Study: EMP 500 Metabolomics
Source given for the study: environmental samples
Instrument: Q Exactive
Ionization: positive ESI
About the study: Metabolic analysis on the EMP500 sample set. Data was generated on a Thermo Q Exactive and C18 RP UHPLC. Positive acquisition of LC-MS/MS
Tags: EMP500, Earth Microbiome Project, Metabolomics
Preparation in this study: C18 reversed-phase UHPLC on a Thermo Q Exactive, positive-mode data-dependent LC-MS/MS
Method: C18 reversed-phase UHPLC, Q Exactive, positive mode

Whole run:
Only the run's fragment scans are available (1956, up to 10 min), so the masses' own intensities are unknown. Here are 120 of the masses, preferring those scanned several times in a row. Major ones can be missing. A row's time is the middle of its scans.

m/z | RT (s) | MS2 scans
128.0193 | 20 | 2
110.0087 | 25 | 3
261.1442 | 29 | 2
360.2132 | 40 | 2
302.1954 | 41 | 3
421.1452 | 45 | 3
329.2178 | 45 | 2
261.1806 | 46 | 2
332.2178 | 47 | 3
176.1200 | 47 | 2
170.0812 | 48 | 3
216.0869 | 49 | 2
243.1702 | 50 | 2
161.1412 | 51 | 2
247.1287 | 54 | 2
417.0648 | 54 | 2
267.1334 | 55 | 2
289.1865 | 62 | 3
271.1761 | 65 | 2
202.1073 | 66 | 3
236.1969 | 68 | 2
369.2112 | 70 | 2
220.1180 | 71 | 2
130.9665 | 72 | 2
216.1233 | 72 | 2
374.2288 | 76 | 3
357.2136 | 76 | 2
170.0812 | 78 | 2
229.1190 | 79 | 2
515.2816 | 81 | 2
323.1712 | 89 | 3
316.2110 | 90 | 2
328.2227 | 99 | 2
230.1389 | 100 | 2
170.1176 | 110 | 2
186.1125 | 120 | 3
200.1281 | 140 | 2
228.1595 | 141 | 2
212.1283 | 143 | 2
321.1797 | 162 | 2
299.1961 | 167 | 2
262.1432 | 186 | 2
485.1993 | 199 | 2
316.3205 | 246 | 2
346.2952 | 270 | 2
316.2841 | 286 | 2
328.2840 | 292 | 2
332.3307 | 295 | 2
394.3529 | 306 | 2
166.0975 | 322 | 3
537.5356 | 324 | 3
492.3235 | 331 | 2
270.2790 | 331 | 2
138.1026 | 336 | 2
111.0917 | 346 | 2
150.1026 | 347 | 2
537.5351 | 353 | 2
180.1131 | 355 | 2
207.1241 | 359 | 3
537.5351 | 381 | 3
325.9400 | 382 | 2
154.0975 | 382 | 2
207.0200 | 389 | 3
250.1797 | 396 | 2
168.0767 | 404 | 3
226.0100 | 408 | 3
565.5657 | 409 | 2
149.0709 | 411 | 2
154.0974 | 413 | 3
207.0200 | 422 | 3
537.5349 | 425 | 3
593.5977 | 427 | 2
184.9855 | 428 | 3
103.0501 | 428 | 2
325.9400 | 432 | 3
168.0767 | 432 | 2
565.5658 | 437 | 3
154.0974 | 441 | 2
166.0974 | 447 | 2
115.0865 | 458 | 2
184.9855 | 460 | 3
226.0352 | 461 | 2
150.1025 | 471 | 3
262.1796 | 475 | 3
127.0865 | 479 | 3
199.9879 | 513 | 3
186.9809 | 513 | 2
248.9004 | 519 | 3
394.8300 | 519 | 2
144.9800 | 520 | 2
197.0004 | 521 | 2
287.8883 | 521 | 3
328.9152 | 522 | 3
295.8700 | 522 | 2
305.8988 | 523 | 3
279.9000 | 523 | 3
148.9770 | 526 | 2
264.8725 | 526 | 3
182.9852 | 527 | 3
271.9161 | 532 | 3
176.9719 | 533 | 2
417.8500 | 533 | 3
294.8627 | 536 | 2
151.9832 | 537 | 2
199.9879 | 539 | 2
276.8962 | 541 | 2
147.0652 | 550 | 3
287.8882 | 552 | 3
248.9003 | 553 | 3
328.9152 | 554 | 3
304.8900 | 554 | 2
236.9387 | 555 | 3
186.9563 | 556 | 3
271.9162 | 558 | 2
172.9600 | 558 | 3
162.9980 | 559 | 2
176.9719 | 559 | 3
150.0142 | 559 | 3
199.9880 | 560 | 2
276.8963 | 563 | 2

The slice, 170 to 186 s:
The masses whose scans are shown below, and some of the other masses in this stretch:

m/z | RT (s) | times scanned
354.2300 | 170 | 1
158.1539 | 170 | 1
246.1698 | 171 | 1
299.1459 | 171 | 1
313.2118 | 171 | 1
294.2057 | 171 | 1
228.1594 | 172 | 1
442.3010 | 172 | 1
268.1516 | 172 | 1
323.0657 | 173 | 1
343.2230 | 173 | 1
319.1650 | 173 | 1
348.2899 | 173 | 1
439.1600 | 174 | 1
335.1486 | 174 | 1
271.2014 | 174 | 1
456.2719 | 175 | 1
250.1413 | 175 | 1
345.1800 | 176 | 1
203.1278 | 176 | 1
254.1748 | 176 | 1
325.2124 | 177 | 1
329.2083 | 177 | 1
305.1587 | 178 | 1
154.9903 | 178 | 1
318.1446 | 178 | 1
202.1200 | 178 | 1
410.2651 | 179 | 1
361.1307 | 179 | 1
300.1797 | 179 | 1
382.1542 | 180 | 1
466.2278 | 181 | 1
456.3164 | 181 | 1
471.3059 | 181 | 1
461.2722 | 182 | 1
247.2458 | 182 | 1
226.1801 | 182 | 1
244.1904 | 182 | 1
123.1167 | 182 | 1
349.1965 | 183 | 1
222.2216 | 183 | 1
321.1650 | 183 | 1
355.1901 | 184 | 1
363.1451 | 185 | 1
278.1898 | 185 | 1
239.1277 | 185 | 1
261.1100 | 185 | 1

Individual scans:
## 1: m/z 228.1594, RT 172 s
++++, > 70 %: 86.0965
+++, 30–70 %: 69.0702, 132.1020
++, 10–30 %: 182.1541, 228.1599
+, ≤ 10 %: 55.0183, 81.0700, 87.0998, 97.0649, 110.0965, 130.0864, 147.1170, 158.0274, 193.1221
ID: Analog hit: FA 8:2 amide of leucine | [M+H]+ | delta -26.0157 | -C2H2. So [M+H]+ of C12H21NO3. Likely change: C2H2 fewer. The formula is firmer than the structure.
Annotated peaks:
m/z 69.0702 C5H9+
m/z 81.0700 C6H9+
m/z 86.0965 C5H12N+
m/z 97.0649 C6H9O+
m/z 130.0864 C6H12NO2+ (C6H10O lost)
m/z 132.1020 C6H14NO2+ (C6H8O lost)
m/z 182.1541 C11H20NO+ (CH2O2 lost)
m/z 228.1599 C12H22NO3+ (precursor)

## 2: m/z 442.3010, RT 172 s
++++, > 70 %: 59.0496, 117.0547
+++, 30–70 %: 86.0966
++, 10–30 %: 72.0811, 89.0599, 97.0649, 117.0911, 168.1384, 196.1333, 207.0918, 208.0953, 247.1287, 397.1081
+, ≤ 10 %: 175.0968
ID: Best ion formula, uncertain: C20H44NO9+.
Annotated peaks:
m/z 59.0496 C3H7O+
m/z 89.0599 C4H9O2+
m/z 97.0649 C6H9O+
m/z 117.0547 C5H9O3+
m/z 117.0911 C6H13O2+
m/z 168.1384 C10H18NO+
m/z 175.0968 C8H15O4+
m/z 196.1333 C11H18NO2+

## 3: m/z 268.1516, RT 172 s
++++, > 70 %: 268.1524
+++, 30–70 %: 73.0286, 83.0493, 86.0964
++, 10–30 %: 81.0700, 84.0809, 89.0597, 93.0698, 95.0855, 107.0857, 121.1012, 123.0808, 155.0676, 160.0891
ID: Best ion formula, uncertain: C12H23NNaO4+. This ion alone may not settle the call.
Annotated peaks:
m/z 73.0286 C3H5O2+
m/z 81.0700 C6H9+
m/z 83.0493 C5H7O+
m/z 84.0809 C5H10N+
m/z 86.0964 C5H12N+
m/z 89.0597 C4H9O2+
m/z 93.0698 C7H9+
m/z 95.0855 C7H11+
m/z 107.0857 C8H11+
m/z 121.1012 C9H13+
m/z 123.0808 C8H11O+
m/z 155.0676 C6H12NaO3+
m/z 160.0891 C11H12O+•
m/z 268.1524 C12H23NNaO4+ (precursor)

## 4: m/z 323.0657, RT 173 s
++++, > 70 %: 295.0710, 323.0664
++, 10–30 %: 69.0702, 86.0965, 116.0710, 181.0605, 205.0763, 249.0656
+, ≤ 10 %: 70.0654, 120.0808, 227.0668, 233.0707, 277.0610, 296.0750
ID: C17H11N2O5+; most likely C17H10N2O5 as [M+H]+. No structure assigned.
Annotated peaks:
m/z 205.0763 C14H9N2+
m/z 233.0707 C15H9N2O+ (C2H2O4 lost)
m/z 249.0656 C15H9N2O2+ (C2H2O3 lost)
m/z 277.0610 C16H9N2O3+ (CH2O2 lost)
m/z 295.0710 C16H11N2O4+ (CO lost)
m/z 323.0664 C17H11N2O5+ (precursor)
Ranked candidates for C17H10N2O5 [M+H]+:
O=C(O)c1cc2c([nH]c3ccccc32)c(-c2ccc(C(=O)O)o2)n1 (in silico), p=0.11
O=C(O)c1cc2[nH]c3ccccc3c2c(-c2ccc(C(=O)O)o2)n1, p=0.04
other, p=0.85

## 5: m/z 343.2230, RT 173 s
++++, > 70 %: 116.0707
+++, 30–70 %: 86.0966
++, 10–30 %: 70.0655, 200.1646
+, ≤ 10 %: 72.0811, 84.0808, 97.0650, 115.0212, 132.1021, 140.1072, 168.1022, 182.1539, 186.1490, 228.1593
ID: Best ion formula, uncertain: C17H31N2O5+. This ion alone may not settle the call.
Annotated peaks:
m/z 70.0655 C4H8N+
m/z 86.0966 C5H12N+
m/z 97.0650 C6H9O+
m/z 116.0707 C5H10NO2+
m/z 200.1646 C11H22NO2+

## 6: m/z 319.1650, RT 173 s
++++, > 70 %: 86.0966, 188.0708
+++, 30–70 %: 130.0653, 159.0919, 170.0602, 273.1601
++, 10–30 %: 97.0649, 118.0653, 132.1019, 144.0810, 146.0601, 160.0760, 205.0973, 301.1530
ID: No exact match. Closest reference: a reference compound, CCC(=O)NC(Cc1c[nH]c2ccccc12)C(=O)O ([M+H]+ 261.1234), shifted by +58.0419 (+C3H6O). Ion C17H23N2O4+, neutral C17H22N2O4. The formula is firmer than the structure.
Annotated peaks:
m/z 86.0966 C5H12N+
m/z 118.0653 C8H8N+
m/z 130.0653 C9H8N+
m/z 144.0810 C10H10N+
m/z 146.0601 C9H8NO+
m/z 159.0919 C10H11N2+
m/z 160.0760 C10H10NO+
m/z 170.0602 C11H8NO+
m/z 188.0708 C11H10NO2+
m/z 205.0973 C11H13N2O2+
m/z 273.1601 C16H21N2O2+ (CH2O2 lost)

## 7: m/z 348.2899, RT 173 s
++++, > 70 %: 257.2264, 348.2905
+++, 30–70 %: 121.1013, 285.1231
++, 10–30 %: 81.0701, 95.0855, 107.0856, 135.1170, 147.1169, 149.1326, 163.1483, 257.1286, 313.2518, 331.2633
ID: The ion is C22H38NO2+.
Annotated peaks:
m/z 81.0701 C6H9+
m/z 95.0855 C7H11+
m/z 107.0856 C8H11+
m/z 121.1013 C9H13+
m/z 135.1170 C10H15+
m/z 147.1169 C11H15+
m/z 149.1326 C11H17+
m/z 163.1483 C12H19+
m/z 257.2264 C19H29+ (C3H9NO2 lost)
m/z 313.2518 C22H33O+ (H2O + NH3 lost)
m/z 331.2633 C22H35O2+ (NH3 lost)
m/z 348.2905 C22H38NO2+ (precursor)

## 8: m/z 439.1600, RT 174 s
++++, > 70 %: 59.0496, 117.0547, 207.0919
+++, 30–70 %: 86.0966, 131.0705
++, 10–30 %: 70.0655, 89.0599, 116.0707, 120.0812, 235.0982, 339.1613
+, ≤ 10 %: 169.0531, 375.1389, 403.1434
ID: Low-mass fragments fit 131.0705 C6H11O3+, 120.0812 C8H10N+, 117.0547 C5H9O3+, 116.0707 C5H10NO2+, 89.0599 C4H9O2+, 86.0966 C5H12N+, 70.0655 C4H8N+, 59.0496 C3H7O+. No formula scored well. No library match.

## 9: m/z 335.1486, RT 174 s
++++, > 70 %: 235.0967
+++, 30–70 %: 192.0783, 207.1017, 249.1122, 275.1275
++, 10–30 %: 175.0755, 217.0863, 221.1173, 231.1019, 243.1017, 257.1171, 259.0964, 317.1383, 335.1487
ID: The ion is C18H23O6+.
Annotated peaks:
m/z 175.0755 C11H11O2+
m/z 192.0783 C11H12O3+•
m/z 207.1017 C12H15O3+
m/z 217.0863 C13H13O3+
m/z 221.1173 C13H17O3+
m/z 231.1019 C14H15O3+
m/z 235.0967 C13H15O4+
m/z 243.1017 C15H15O3+ (C3H8O3 lost)
m/z 249.1122 C14H17O4+ (C4H6O2 lost)
m/z 257.1171 C16H17O3+ (C2H6O3 lost)
m/z 259.0964 C15H15O4+ (C3H8O2 lost)
m/z 275.1275 C16H19O4+ (C2H4O2 lost)
m/z 317.1383 C18H21O5+ (H2O lost)
m/z 335.1487 C18H23O6+ (precursor)

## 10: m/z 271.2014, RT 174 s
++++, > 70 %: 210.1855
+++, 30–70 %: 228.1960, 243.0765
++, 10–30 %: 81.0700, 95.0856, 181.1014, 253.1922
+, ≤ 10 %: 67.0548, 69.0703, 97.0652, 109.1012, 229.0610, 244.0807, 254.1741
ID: C14H27N2O3+; most likely C14H26N2O3 as [M+H]+. No structure assigned.
Annotated peaks:
m/z 67.0548 C5H7+
m/z 69.0703 C5H9+
m/z 81.0700 C6H9+
m/z 95.0856 C7H11+
m/z 97.0652 C6H9O+
m/z 109.1012 C8H13+
m/z 210.1855 C13H24NO+ (CH3NO2 lost)
m/z 228.1960 C13H26NO2+ (HNCO lost)
m/z 253.1922 C14H25N2O2+ (H2O lost)
m/z 254.1741 C14H24NO3+ (NH3 lost)

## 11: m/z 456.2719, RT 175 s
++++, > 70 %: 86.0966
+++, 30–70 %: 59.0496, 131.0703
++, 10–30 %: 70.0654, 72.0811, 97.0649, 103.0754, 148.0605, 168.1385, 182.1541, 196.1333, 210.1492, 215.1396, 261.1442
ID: C22H38N3O7+; most likely C22H37N3O7 as [M+H]+. No structure assigned.
Annotated peaks:
m/z 59.0496 C3H7O+
m/z 70.0654 C4H8N+
m/z 72.0811 C4H10N+
m/z 86.0966 C5H12N+
m/z 97.0649 C6H9O+
m/z 103.0754 C5H11O2+
m/z 131.0703 C6H11O3+
m/z 148.0605 C5H10NO4+
m/z 168.1385 C10H18NO+
m/z 182.1541 C11H20NO+
m/z 196.1333 C11H18NO2+
m/z 210.1492 C12H20NO2+
m/z 215.1396 C10H19N2O3+
m/z 261.1442 C11H21N2O5+

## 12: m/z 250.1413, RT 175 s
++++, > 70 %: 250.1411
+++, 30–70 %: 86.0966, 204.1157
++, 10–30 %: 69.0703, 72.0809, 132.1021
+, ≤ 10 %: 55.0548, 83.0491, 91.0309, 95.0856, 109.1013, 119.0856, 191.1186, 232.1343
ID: Appears at about the same time as scan 1, and together they fit one molecule, C12H21NO3, as [M+H]+ there and [M+Na]+ here. The ion is then C12H21NNaO3+.
Annotated peaks:
m/z 55.0548 C4H7+
m/z 69.0703 C5H9+
m/z 72.0809 C4H10N+
m/z 83.0491 C5H7O+
m/z 86.0966 C5H12N+
m/z 95.0856 C7H11+
m/z 109.1013 C8H13+
m/z 119.0856 C9H11+
m/z 132.1021 C6H14NO2+
m/z 250.1411 C12H21NNaO3+ (precursor)

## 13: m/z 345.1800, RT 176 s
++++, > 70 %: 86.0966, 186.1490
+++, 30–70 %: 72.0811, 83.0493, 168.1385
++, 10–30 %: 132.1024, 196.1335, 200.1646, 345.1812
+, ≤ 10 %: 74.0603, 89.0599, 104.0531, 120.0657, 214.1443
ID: Best ion formula, uncertain: C19H25N2O4+. A better scan would help confirm this.
Annotated peaks:
m/z 72.0811 C4H10N+
m/z 74.0603 C3H8NO+
m/z 83.0493 C5H7O+
m/z 86.0966 C5H12N+
m/z 120.0657 C4H10NO3+
m/z 132.1024 C6H14NO2+
m/z 168.1385 C10H18NO+
m/z 186.1490 C10H20NO2+
m/z 196.1335 C11H18NO2+
m/z 214.1443 C11H20NO3+
m/z 345.1812 C19H25N2O4+ (precursor)
Ranked candidates for C19H24N2O4 [M+H]+:
CCC1(CC(=O)O)CCCN2CCC3(OC1=O)c1ccccc1NC23 (in silico), p=0.08
CCc1c(C2CCCCc3c2[nH]c(C(=O)O)c3C)[nH]c(C(=O)O)c1C, p=0.03
other, p=0.89

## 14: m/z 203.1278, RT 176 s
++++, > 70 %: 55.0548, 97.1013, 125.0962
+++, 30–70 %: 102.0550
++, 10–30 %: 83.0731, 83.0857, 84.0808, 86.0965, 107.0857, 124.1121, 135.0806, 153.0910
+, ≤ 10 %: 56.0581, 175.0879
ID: Low-mass fragments fit 125.0962 C8H13O+, 124.1121 C8H14N+, 97.1013 C7H13+, 86.0965 C5H12N+, 84.0808 C5H10N+, 83.0857 C6H11+, 55.0548 C4H7+. No formula scored well. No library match.

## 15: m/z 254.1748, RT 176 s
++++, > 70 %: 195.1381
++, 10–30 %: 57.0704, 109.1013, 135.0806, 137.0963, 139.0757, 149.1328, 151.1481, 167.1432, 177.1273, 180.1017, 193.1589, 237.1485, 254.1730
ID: Elutes with scan 10, and the two masses fit one molecule, C14H26N2O3, as [M+H]+ there and [M+H-NH3]+ here. That would make the ion C14H24NO3+.
Annotated peaks:
m/z 57.0704 C4H9+
m/z 109.1013 C8H13+
m/z 135.0806 C9H11O+
m/z 137.0963 C9H13O+
m/z 139.0757 C8H11O2+
m/z 149.1328 C11H17+
m/z 151.1481 C11H19+
m/z 167.1432 C11H19O+ (C3H5NO2 lost)
m/z 177.1273 C12H17O+ (C2H7NO2 lost)
m/z 180.1017 C10H14NO2+ (C4H10O lost)
m/z 193.1589 C13H21O+ (CH3NO2 lost)
m/z 195.1381 C12H19O2+ (C2H5NO lost)
m/z 237.1485 C14H21O3+ (NH3 lost)
m/z 254.1730 C14H24NO3+ (precursor)

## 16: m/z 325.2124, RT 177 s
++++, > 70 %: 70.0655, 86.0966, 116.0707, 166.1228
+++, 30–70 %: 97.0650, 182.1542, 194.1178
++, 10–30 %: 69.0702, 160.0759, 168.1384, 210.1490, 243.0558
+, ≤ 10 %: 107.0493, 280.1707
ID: C17H29N2O4+; most likely C17H28N2O4 as [M+H]+. No structure assigned. Likely class: Carboxylic acids and derivatives.
Annotated peaks:
m/z 69.0702 C5H9+
m/z 70.0655 C4H8N+
m/z 86.0966 C5H12N+
m/z 97.0650 C6H9O+
m/z 107.0493 C7H7O+
m/z 116.0707 C5H10NO2+
m/z 160.0759 C10H10NO+
m/z 166.1228 C10H16NO+
m/z 168.1384 C10H18NO+
m/z 182.1542 C11H20NO+
m/z 194.1178 C11H16NO2+
m/z 210.1490 C12H20NO2+

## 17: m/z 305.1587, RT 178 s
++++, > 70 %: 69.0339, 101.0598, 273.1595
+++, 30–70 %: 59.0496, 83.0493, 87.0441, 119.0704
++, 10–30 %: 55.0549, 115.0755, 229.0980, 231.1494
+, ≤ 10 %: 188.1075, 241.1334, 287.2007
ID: C14H25O7+; most likely C14H24O7 as [M+H]+. No structure assigned.
Annotated peaks:
m/z 55.0549 C4H7+
m/z 59.0496 C3H7O+
m/z 69.0339 C4H5O+
m/z 83.0493 C5H7O+
m/z 87.0441 C4H7O2+
m/z 101.0598 C5H9O2+
m/z 115.0755 C6H11O2+
m/z 119.0704 C5H11O3+

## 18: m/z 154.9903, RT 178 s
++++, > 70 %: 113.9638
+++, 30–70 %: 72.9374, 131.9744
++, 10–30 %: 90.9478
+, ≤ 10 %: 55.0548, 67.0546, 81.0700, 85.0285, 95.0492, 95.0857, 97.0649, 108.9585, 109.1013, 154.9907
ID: Reads as inorganic or metal-containing ion.

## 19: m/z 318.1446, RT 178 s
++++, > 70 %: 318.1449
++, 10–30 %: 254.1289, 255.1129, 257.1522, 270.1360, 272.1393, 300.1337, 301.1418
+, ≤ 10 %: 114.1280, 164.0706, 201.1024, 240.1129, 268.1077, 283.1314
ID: C16H20N3O4+; most likely C16H19N3O4 as [M+H]+. No structure assigned.
Annotated peaks:
m/z 164.0706 C9H10NO2+
m/z 201.1024 C12H13N2O+
m/z 240.1129 C14H14N3O+ (C2H6O3 lost)
m/z 254.1289 C15H16N3O+ (CH2O2 + H2O lost)
m/z 255.1129 C15H15N2O2+ (CH5NO2 lost)
m/z 257.1522 C15H19N3O+•
m/z 268.1077 C15H14N3O2+
m/z 272.1393 C15H18N3O2+ (CH2O2 lost)
m/z 283.1314 C16H17N3O2+•
m/z 300.1337 C16H18N3O3+ (H2O lost)
m/z 301.1418 C16H19N3O3+•
m/z 318.1449 C16H20N3O4+ (precursor)

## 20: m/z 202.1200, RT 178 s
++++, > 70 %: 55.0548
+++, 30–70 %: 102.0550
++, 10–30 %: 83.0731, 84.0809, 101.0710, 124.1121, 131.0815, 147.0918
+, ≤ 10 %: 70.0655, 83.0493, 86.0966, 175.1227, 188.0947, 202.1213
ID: Low-mass fragments fit 147.0918 C9H11N2+, 131.0815 C5H11N2O2+, 124.1121 C8H14N+, 102.0550 C4H8NO2+, 101.0710 C4H9N2O+, 84.0809 C5H10N+, 70.0655 C4H8N+, 55.0548 C4H7+. No formula scored well. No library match.

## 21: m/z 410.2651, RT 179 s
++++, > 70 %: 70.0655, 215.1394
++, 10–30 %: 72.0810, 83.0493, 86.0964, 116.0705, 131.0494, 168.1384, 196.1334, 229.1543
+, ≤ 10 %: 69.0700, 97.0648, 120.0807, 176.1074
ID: Best ion formula, uncertain: C21H36N3O5+.
Annotated peaks:
m/z 69.0700 C5H9+
m/z 70.0655 C4H8N+
m/z 72.0810 C4H10N+
m/z 83.0493 C5H7O+
m/z 86.0964 C5H12N+
m/z 97.0648 C6H9O+
m/z 116.0705 C5H10NO2+
m/z 120.0807 C8H10N+
m/z 131.0494 C9H7O+
m/z 168.1384 C10H18NO+
m/z 176.1074 C11H14NO+
m/z 196.1334 C11H18NO2+
m/z 215.1394 C10H19N2O3+
m/z 229.1543 C11H21N2O3+
Ranked candidates for C21H35N3O5 [M+H]+:
CCC=CC(=O)NC(C(=O)N1CCCC1C(=O)NC(C(=O)O)C(C)C)C(C)CC (in silico), p=0.11
CCC=CC(=O)NC(C(=O)NC(C(=O)N1CCCC1C(=O)O)C(C)C)C(C)CC (in silico), p=0.03
other, p=0.86

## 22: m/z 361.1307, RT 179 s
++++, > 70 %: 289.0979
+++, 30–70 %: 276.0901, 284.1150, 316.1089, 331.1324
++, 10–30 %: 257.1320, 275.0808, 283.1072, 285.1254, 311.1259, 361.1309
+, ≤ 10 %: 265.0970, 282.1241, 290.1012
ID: [M+H]+ of C17H17FN4O4; a weak lead is O=NN1CCN(c2cc3c(cc2F)c(=O)c(C(=O)O)cn3C2CC2)CC1 or something close to it.
Annotated peaks:
m/z 257.1320 C15H16FN3+•
m/z 265.0970 C16H13N2O2+ (CH5FN2O2 lost)
m/z 275.0808 C17H11N2O2+
m/z 283.1072 C16H15N2O3+ (CH3FN2O lost)
m/z 284.1150 C16H16N2O3+•
m/z 289.0979 C15H14FN2O3+ (C2H4N2O lost)
m/z 311.1259 C17H17N3O3+•
m/z 316.1089 C16H15FN3O3+ (CH3NO lost)
m/z 361.1309 C17H18FN4O4+ (precursor)
Ranked candidates for C17H17FN4O4 [M+H]+:
O=NN1CCN(c2cc3c(cc2F)c(=O)c(C(=O)O)cn3C2CC2)CC1, p=0.26
other, p=0.74

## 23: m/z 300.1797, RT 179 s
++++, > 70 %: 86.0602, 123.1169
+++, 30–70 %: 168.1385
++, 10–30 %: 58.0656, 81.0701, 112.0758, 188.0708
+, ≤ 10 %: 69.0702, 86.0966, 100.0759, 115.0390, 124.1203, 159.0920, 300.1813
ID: The ion is C15H26NO5+.
Annotated peaks:
m/z 58.0656 C3H8N+
m/z 69.0702 C5H9+
m/z 81.0701 C6H9+
m/z 86.0602 C4H8NO+
m/z 86.0966 C5H12N+
m/z 100.0759 C5H10NO+
m/z 112.0758 C6H10NO+
m/z 123.1169 C9H15+
m/z 168.1385 C10H18NO+
m/z 300.1813 C15H26NO5+ (precursor)

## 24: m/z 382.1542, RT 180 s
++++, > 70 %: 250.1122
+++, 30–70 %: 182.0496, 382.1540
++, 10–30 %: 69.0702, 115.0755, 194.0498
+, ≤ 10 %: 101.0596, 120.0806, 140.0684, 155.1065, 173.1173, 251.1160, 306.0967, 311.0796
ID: Likely CSc1nc(NCC=C(C)C)c2ncn(C3OC(CO)C(O)C3O)c2n1 (C16H23N5O4S, [M+H]+).
Annotated peaks:
m/z 69.0702 C5H9+ (*CC=C(C)C)
m/z 115.0755 C6H11O2+
m/z 120.0806 C8H10N+
m/z 155.1065 C9H15O2+
m/z 173.1173 C9H17O3+
m/z 182.0496 C6H8N5S+
m/z 194.0498 C7H8N5S+
m/z 250.1122 C11H16N5S+ (*n1cnc2c(NCC=C(C)C)nc(SC)nc21)
m/z 311.0796 C12H15N4O4S+ (C4H9N lost)
m/z 382.1540 C16H24N5O4S+ (precursor)
Ranked candidates for C16H23N5O4S [M+H]+:
CSc1nc(NCC=C(C)C)c2ncn(C3OC(CO)C(O)C3O)c2n1, p=0.75
other, p=0.25

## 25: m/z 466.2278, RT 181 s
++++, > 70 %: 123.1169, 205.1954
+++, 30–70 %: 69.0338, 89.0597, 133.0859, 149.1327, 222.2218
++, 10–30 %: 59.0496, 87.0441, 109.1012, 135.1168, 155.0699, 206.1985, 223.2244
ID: The ion is C20H36NO11+. Likely class: Carboxylic acids and derivatives. A better scan would help confirm this.
Annotated peaks:
m/z 59.0496 C3H7O+
m/z 69.0338 C4H5O+
m/z 87.0441 C4H7O2+
m/z 89.0597 C4H9O2+
m/z 109.1012 C8H13+
m/z 123.1169 C9H15+
m/z 133.0859 C6H13O3+
m/z 135.1168 C10H15+
m/z 149.1327 C11H17+
m/z 155.0699 C8H11O3+
m/z 205.1954 C15H25+
m/z 222.2218 C15H28N+

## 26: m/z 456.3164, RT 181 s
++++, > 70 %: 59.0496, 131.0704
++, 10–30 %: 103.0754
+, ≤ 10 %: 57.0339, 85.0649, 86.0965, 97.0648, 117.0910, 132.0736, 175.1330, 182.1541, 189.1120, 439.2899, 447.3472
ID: C21H46NO9+; most likely C21H42O9 as [M+NH4]+. No structure assigned. Likely class: Organooxygen compounds.
Annotated peaks:
m/z 59.0496 C3H7O+
m/z 103.0754 C5H11O2+
m/z 117.0910 C6H13O2+
m/z 131.0704 C6H11O3+
m/z 189.1120 C9H17O4+
Ranked candidates for C21H42O9 [M+NH4]+:
CC(O)COC(C)COC(C)COC(C)COC(C)COC(C)COC(C)C(=O)O (in silico), p=0.15
CC(O)COC(C)COC(C)COC(C)COC(C)COC(C)COCCC(=O)O, p=0.05
other, p=0.80

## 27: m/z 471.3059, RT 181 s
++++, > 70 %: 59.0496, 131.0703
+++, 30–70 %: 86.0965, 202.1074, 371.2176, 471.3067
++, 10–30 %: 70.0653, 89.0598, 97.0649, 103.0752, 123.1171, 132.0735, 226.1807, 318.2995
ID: Best ion formula, uncertain: C24H43N2O7+. A better scan would help confirm this.
Annotated peaks:
m/z 59.0496 C3H7O+
m/z 70.0653 C4H8N+
m/z 86.0965 C5H12N+
m/z 97.0649 C6H9O+
m/z 103.0752 C5H11O2+
m/z 123.1171 C9H15+
m/z 131.0703 C6H11O3+
m/z 202.1074 C9H16NO4+
m/z 226.1807 C13H24NO2+
m/z 318.2995 C18H40NO3+
m/z 371.2176 C18H31N2O6+
m/z 471.3067 C24H43N2O7+ (precursor)

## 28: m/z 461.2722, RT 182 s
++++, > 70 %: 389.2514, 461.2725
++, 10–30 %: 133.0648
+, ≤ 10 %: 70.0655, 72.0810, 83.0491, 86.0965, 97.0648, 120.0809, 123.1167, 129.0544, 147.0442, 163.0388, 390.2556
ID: Appears at about the same time as scan 26, and together they fit one molecule, C21H42O9, as [M+NH4]+ there and [M+Na]+ here. The ion is then C21H42NaO9+.
Annotated peaks:
m/z 133.0648 C9H9O+
m/z 163.0388 C9H7O3+
m/z 389.2514 C18H38NaO7+ (C3H4O2 lost)
m/z 461.2725 C21H42NaO9+ (precursor)

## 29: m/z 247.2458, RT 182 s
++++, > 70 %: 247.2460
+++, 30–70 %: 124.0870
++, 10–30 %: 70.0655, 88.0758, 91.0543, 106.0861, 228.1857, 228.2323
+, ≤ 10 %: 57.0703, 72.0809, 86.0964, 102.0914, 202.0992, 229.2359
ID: Best ion formula, uncertain: C14H32NO2+. What was isolated is the M+1 isotope of that ion.

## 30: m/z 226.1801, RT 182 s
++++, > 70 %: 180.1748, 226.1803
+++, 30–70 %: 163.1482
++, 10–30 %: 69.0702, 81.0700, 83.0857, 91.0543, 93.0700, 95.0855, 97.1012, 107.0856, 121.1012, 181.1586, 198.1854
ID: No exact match. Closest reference: FA 13:1;O2 ([M+H-H2O]+ 227.1642), shifted by -0.9840 (+HN -O). Ion formula C13H24NO2+. Suggests O replaced by NH (such as acid to amide). Treat the relationship as a lead only.
Annotated peaks:
m/z 69.0702 C5H9+
m/z 81.0700 C6H9+
m/z 83.0857 C6H11+
m/z 93.0700 C7H9+
m/z 95.0855 C7H11+
m/z 97.1012 C7H13+
m/z 107.0856 C8H11+
m/z 121.1012 C9H13+
m/z 163.1482 C12H19+ (CH5NO2 lost)
m/z 180.1748 C12H22N+ (CH2O2 lost)
m/z 181.1586 C12H21O+ (CH3NO lost)
m/z 226.1803 C13H24NO2+ (precursor)

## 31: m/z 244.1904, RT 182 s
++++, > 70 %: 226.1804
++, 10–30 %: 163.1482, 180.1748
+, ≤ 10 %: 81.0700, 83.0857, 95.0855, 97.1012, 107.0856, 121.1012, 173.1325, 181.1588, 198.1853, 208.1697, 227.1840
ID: C13H26NO3+; most likely C13H25NO3 as [M+H]+. No structure assigned. Likely class: Fatty Acyls.
Annotated peaks:
m/z 81.0700 C6H9+
m/z 83.0857 C6H11+
m/z 95.0855 C7H11+
m/z 97.1012 C7H13+
m/z 107.0856 C8H11+
m/z 121.1012 C9H13+
m/z 163.1482 C12H19+
m/z 173.1325 C13H17+
m/z 180.1748 C12H22N+ (CH2O2 + H2O lost)
m/z 181.1588 C12H21O+ (CH5NO2 lost)
m/z 198.1853 C12H24NO+ (CH2O2 lost)
m/z 208.1697 C13H22NO+ (2 H2O lost)
m/z 226.1804 C13H24NO2+ (H2O lost)
Ranked candidates for C13H25NO3 [M+H]+:
13-amino-13-oxotridecanoic acid, NC(=O)CCCCCCCCCCCC(=O)O (in silico), p=0.21
other, p=0.79

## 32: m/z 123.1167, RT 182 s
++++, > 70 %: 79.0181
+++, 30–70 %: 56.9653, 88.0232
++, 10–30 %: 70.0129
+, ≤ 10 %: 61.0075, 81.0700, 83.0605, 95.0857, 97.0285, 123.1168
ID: Best ion formula, uncertain: C9H15+. Some main peaks are unassigned, so the spectrum may be mixed.

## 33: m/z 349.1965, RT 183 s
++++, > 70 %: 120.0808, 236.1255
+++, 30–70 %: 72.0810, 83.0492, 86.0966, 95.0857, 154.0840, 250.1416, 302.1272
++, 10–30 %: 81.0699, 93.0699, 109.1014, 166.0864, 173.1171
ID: Low-mass fragments fit 120.0808 C8H10N+, 109.1014 C8H13+, 95.0857 C7H11+, 93.0699 C7H9+, 86.0966 C5H12N+, 83.0492 C5H7O+, 81.0699 C6H9+, 72.0810 C4H10N+. Ranked ion formulas (unconfirmed): C15H29N2O7+ 0.34. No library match.

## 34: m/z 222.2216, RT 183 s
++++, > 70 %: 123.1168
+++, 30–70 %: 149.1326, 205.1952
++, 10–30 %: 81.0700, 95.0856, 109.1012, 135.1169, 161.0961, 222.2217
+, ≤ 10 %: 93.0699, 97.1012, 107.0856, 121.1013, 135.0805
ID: The ion is C15H28N+.
Annotated peaks:
m/z 81.0700 C6H9+
m/z 93.0699 C7H9+
m/z 95.0856 C7H11+
m/z 97.1012 C7H13+
m/z 107.0856 C8H11+
m/z 109.1012 C8H13+
m/z 121.1013 C9H13+
m/z 123.1168 C9H15+ (C6H13N lost)
m/z 135.1169 C10H15+ (C5H13N lost)
m/z 149.1326 C11H17+ (C4H11N lost)
m/z 205.1952 C15H25+ (NH3 lost)
m/z 222.2217 C15H28N+ (precursor)

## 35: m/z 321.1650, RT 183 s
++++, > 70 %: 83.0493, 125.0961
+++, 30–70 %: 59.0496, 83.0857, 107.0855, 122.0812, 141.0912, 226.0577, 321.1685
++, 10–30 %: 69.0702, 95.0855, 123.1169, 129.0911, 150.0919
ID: Low-mass fragments fit 150.0919 C9H12NO+, 141.0912 C8H13O2+, 129.0911 C7H13O2+, 123.1169 C9H15+, 122.0812 C4H12NO3+, 107.0855 C8H11+, 95.0855 C7H11+, 83.0857 C6H11+, 83.0493 C5H7O+, 69.0702 C5H9+, 59.0496 C3H7O+. Ranked ion formulas (unconfirmed): C13H25N2O7+ 0.46. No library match.

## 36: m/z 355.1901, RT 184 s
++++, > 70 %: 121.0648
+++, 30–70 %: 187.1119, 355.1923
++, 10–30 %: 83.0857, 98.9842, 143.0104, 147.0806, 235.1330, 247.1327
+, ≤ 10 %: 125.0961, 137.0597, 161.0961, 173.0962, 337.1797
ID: The ion is C22H27O4+.
Annotated peaks:
m/z 83.0857 C6H11+
m/z 121.0648 C8H9O+
m/z 125.0961 C8H13O+
m/z 137.0597 C8H9O2+
m/z 147.0806 C10H11O+
m/z 161.0961 C11H13O+
m/z 173.0962 C12H13O+
m/z 187.1119 C13H15O+
m/z 235.1330 C14H19O3+
m/z 247.1327 C15H19O3+
m/z 337.1797 C22H25O3+ (H2O lost)
m/z 355.1923 C22H27O4+ (precursor)

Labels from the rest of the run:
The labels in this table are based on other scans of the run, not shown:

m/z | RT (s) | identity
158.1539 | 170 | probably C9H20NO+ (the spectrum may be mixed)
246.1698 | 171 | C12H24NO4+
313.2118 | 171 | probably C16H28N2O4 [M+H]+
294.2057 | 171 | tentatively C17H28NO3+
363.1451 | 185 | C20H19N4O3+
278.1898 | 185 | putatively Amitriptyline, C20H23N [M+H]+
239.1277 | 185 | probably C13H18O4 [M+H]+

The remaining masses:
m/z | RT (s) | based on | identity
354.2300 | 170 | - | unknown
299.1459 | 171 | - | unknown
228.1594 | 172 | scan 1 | probably C12H21NO3 [M+H]+
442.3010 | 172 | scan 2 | tentatively C20H44NO9+
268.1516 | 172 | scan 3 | tentatively C12H23NNaO4+
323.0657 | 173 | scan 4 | probably C17H10N2O5 [M+H]+
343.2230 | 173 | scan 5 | tentatively C17H31N2O5+
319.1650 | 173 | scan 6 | probably C17H22N2O4 [M+H]+
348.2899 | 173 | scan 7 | C22H38NO2+
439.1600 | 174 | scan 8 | unknown
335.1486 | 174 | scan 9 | C18H23O6+
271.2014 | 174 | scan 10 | probably C14H26N2O3 [M+H]+
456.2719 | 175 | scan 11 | probably C22H37N3O7 [M+H]+
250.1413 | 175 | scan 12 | probably C12H21NNaO3+
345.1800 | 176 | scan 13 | tentatively C19H25N2O4+
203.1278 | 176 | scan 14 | unknown
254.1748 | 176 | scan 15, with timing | probably [M+H-NH3]+ of the molecule that gives 271.2014 (C14H26N2O3)
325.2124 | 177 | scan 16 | probably C17H28N2O4 [M+H]+
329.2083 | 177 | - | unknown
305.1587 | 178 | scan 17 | probably C14H24O7 [M+H]+
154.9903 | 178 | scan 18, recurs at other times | probably an inorganic or metal-containing ion (perhaps background, or a peak's tail)
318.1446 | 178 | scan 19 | probably C16H19N3O4 [M+H]+
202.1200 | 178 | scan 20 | unknown
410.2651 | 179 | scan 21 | tentatively C21H36N3O5+
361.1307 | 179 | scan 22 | tentatively O=NN1CCN(c2cc3c(cc2F)c(=O)c(C(=O)O)cn3C2CC2)CC1 or an isomer, C17H17FN4O4 [M+H]+
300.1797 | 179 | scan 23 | C15H26NO5+
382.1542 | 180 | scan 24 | likely CSc1nc(NCC=C(C)C)c2ncn(C3OC(CO)C(O)C3O)c2n1, C16H23N5O4S [M+H]+
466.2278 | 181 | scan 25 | probably C20H36NO11+
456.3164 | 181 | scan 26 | probably C21H42O9 [M+NH4]+
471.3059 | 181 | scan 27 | tentatively C24H43N2O7+
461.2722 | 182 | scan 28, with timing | probably [M+Na]+ of the molecule that gives 456.3164 (C21H42O9)
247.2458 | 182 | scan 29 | perhaps an isotope peak of C14H32NO2+
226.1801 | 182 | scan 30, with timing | probably [M+H-H2O]+ of the molecule that gives 244.1904 (C13H25NO3)
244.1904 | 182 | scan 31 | probably C13H25NO3 [M+H]+
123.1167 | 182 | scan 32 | tentatively C9H15+ (the spectrum may be mixed)
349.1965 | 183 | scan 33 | unknown
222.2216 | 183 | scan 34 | C15H28N+
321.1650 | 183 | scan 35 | unknown
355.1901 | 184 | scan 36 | C22H27O4+
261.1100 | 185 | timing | probably [M+Na]+ of the molecule that gives 239.1277 (C13H18O4)

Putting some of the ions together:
- At 174 s, 2 masses probably come from one molecule, C14H26N2O3: 271.2014 [M+H]+ and 254.1748 [M+H-NH3]+.
- At 181 s, 2 masses probably come from one molecule, C21H42O9: 456.3164 [M+NH4]+ and 461.2722 [M+Na]+.
- At 182 s, 2 masses probably come from one molecule, C13H25NO3: 244.1904 [M+H]+ and 226.1801 [M+H-H2O]+.
- At 185 s, 2 masses probably come from one molecule, C13H18O4: 239.1277 [M+H]+ and 261.1100 [M+Na]+.